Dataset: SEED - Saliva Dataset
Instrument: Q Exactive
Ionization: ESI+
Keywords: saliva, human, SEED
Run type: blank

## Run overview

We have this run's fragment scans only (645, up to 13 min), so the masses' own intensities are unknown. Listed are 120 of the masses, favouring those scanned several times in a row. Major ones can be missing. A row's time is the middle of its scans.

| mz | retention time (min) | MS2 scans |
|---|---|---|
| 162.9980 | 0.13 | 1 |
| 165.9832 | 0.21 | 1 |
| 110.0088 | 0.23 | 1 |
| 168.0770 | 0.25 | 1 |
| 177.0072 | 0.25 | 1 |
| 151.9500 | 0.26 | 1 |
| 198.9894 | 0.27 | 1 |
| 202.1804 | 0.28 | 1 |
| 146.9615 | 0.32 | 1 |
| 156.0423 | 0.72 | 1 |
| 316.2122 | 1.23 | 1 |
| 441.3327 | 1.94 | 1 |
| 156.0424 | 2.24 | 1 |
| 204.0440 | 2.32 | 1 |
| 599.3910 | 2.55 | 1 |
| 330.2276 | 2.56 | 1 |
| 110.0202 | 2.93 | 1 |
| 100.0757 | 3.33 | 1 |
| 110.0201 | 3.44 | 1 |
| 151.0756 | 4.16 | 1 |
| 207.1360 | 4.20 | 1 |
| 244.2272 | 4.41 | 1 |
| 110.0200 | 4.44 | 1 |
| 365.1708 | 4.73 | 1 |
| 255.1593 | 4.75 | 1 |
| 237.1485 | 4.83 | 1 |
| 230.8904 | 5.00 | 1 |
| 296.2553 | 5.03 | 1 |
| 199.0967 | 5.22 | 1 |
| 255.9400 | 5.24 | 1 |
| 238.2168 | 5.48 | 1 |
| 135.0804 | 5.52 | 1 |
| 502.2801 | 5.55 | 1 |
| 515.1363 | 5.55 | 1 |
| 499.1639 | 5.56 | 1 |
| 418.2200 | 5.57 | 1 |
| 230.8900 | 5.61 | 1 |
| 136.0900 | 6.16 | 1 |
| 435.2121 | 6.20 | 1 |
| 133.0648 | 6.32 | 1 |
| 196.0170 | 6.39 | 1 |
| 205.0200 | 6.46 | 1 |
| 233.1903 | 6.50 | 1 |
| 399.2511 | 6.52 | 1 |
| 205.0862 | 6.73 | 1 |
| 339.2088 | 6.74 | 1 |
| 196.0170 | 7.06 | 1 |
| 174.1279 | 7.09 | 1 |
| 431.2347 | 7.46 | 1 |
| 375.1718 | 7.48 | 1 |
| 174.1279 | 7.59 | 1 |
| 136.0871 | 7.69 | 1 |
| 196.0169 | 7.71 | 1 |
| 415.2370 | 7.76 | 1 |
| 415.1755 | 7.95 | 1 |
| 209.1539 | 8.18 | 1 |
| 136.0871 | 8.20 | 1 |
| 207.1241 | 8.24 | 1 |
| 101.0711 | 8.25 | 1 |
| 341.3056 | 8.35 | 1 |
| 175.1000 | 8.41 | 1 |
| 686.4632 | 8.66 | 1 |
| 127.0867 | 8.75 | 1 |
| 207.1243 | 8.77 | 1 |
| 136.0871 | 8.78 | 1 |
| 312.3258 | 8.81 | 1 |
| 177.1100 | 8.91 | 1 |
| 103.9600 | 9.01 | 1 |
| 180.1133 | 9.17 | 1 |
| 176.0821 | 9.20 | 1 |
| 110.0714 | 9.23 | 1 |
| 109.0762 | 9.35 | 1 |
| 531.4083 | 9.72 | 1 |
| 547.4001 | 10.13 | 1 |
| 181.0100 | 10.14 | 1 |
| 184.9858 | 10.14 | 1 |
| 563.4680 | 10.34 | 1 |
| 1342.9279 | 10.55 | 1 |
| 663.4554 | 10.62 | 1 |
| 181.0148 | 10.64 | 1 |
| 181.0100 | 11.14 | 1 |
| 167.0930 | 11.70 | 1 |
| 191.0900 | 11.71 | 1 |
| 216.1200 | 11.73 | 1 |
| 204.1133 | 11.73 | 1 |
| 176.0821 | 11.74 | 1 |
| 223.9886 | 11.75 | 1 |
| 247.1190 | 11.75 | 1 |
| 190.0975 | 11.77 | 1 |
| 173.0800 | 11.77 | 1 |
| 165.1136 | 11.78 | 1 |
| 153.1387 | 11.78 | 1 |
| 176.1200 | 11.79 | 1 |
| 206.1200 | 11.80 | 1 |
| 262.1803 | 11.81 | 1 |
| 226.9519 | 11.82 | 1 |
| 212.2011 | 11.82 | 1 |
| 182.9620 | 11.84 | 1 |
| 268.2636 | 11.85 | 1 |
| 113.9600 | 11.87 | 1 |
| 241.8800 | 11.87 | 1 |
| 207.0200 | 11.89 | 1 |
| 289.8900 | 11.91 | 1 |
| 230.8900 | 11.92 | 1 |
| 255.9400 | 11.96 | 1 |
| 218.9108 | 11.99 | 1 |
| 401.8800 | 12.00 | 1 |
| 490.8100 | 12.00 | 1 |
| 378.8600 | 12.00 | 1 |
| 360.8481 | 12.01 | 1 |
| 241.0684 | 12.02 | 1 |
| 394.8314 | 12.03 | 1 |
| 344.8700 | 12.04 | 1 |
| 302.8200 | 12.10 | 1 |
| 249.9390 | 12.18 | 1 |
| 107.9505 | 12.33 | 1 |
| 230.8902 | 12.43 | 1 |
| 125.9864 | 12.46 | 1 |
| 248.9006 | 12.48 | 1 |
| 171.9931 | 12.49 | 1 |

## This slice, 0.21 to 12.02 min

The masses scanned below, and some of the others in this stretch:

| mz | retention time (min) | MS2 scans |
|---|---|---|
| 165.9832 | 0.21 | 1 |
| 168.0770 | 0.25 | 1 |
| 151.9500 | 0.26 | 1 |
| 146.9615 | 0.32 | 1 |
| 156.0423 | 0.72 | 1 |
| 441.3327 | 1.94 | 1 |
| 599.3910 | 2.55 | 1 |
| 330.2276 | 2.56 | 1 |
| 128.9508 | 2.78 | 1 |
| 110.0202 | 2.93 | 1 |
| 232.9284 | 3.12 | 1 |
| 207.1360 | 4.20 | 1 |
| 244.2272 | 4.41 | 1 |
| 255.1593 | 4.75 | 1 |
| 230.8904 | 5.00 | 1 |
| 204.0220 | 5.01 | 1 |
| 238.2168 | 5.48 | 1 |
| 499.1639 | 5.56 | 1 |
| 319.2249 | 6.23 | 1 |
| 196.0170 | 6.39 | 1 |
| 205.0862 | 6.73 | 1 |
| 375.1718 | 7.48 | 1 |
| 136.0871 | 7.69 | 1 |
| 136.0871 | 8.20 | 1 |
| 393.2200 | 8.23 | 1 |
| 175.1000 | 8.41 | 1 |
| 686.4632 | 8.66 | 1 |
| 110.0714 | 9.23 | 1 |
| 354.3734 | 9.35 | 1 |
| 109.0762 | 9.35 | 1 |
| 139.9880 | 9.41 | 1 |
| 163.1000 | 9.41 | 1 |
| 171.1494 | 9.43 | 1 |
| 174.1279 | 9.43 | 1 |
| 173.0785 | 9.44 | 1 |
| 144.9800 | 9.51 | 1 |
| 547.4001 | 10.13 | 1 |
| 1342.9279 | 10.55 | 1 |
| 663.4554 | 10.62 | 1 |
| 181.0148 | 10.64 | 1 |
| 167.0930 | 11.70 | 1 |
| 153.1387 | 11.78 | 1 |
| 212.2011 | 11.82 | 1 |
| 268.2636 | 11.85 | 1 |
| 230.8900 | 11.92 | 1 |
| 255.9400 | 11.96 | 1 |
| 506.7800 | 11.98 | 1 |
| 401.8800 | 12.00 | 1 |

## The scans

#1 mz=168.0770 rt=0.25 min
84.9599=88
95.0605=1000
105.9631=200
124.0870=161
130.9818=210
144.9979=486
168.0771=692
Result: Tentatively Spinacine, O=C(O)C1Cc2[nH]cnc2CN1 (C7H9N3O2, [M+H]+).
Structure candidates for C7H9N3O2 [M+H]+, most likely first:
- Spinacine, O=C(O)C1Cc2[nH]cnc2CN1: 56%
- other: 44%
Fragment ions:
- 168.0771 C7H10N3O2+ (precursor)
- 124.0870 C6H10N3+
- 95.0605 C5H7N2+

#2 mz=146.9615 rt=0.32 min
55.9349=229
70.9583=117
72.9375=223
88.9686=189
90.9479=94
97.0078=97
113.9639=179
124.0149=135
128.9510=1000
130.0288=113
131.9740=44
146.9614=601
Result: Likely inorganic or metal-containing ion.

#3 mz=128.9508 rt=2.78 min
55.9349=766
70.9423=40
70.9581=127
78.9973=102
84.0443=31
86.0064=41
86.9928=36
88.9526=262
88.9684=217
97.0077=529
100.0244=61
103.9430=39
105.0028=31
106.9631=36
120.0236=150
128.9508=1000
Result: Likely inorganic or metal-containing ion.

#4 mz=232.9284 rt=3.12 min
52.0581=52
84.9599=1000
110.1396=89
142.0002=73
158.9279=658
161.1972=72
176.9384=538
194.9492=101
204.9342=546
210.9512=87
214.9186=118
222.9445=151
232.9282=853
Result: Likely inorganic or metal-containing ion.

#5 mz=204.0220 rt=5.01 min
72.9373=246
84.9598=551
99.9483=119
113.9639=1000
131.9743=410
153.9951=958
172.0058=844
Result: Likely inorganic or metal-containing ion.

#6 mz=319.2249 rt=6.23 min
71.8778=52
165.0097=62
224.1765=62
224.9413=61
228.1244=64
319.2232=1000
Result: Ion formula C18H32NaO3+; adduct and structure open. This ion alone may not settle the call.

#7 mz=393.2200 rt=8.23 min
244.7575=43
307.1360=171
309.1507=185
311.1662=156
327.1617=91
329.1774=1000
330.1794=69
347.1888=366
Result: Candidate ion formulas, none certain: C24H29N2O3+, score 0.17.

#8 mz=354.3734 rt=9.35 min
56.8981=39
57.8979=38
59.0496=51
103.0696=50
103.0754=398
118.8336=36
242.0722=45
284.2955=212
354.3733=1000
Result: Best ion formula, uncertain: C23H48NO+. This scan alone may not settle the call.

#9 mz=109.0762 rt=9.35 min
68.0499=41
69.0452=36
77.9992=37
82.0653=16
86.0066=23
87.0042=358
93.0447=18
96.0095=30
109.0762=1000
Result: Likely formula C6H8N2 ([M+H]+, ion C6H9N2+).

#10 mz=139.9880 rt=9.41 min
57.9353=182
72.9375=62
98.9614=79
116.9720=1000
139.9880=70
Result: Likely nickel adduct ion: NiC4H6N2+.

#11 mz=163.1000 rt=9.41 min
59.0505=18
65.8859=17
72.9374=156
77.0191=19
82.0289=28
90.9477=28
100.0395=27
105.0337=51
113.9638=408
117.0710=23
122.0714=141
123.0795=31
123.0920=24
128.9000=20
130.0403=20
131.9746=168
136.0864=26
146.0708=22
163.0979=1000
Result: Not annotated.

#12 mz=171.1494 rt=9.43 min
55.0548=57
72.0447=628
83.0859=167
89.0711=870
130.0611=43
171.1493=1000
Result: Likely formula C9H18N2O ([M+H]+, ion C9H19N2O+).
Structure candidates for C9H18N2O [M+H]+, most likely first:
- 3-Cyclohexyl-1,1-dimethylurea, CN(C)C(=O)NC1CCCCC1: 22%
- other: 78%
Fragment ions:
- 171.1493 C9H19N2O+ (precursor)
- 89.0711 C3H9N2O+
- 83.0859 C6H11+
- 72.0447 C3H6NO+
- 55.0548 C4H7+

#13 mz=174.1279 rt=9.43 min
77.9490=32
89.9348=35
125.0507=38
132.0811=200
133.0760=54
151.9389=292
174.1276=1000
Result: Likely formula C12H15N ([M+H]+, ion C12H16N+).

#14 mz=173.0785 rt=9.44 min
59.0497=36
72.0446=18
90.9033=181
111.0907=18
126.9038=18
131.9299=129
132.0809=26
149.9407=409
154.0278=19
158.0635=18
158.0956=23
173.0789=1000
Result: Likely inorganic or metal-containing ion.

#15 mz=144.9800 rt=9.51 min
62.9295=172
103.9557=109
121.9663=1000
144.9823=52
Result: Likely inorganic or metal-containing ion. This scan alone may not settle the call.

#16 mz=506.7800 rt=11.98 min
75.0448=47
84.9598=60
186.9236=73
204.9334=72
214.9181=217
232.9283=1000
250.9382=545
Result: Likely inorganic or metal-containing ion.

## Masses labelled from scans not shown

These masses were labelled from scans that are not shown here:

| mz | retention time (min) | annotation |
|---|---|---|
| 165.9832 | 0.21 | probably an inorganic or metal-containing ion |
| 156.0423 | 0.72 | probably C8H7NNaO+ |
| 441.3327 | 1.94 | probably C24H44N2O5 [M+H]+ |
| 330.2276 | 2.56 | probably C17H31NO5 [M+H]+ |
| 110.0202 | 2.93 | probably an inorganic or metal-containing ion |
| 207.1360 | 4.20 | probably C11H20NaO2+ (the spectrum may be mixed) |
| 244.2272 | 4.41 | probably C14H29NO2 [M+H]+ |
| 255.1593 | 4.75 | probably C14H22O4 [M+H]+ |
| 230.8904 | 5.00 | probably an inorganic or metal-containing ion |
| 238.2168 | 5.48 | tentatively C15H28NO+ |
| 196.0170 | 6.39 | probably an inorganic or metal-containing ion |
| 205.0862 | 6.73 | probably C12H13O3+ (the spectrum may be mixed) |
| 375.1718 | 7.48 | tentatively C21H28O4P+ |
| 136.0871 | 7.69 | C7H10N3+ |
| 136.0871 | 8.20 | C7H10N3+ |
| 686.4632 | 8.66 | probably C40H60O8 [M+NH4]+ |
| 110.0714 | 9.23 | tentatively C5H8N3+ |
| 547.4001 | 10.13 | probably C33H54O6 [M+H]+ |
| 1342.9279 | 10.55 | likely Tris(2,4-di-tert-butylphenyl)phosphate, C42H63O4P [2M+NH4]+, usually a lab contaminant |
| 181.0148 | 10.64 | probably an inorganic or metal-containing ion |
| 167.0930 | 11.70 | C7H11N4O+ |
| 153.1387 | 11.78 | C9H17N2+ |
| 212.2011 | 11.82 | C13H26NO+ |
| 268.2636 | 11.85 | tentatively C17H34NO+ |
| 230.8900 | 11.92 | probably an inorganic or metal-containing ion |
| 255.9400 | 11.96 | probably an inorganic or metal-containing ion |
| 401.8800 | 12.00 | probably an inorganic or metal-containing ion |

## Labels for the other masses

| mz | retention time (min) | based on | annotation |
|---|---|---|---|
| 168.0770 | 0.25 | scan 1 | tentatively Spinacine, C7H9N3O2 [M+H]+ |
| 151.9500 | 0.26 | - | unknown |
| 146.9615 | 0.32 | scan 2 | probably an inorganic or metal-containing ion |
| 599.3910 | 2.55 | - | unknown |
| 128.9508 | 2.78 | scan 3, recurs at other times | probably an inorganic or metal-containing ion (perhaps background, or a peak's tail) |
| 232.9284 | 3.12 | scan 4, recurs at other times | probably an inorganic or metal-containing ion (perhaps background, or a peak's tail) |
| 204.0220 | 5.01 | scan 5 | probably an inorganic or metal-containing ion |
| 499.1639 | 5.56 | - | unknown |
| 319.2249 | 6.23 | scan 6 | probably C18H32NaO3+ |
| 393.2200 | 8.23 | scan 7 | unknown |
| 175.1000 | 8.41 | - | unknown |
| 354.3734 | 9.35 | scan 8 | tentatively C23H48NO+ |
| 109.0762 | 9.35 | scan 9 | probably C6H8N2 [M+H]+ |
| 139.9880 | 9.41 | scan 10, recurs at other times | probably a nickel adduct ion (perhaps background, or a peak's tail) |
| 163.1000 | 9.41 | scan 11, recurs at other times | unknown (perhaps background, or a peak's tail) |
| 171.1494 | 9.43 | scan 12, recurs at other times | probably C9H18N2O [M+H]+ (perhaps background, or a peak's tail) |
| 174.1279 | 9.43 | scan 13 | probably C12H15N [M+H]+ |
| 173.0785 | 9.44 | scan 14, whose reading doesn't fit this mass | unknown |
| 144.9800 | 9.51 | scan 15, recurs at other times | probably an inorganic or metal-containing ion (perhaps background, or a peak's tail) |
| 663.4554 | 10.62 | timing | probably [M+H]+ of the molecule that gives 1342.9279 (likely Tris(2,4-di-tert-butylphenyl)phosphate), usually a lab contaminant |
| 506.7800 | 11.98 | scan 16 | probably an inorganic or metal-containing ion |

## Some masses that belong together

- At 10.55 min, 2 masses probably come from one molecule, likely Tris(2,4-di-tert-butylphenyl)phosphate (C42H63O4P), usually a lab contaminant: 1342.9279 [2M+NH4]+ and 663.4554 [M+H]+.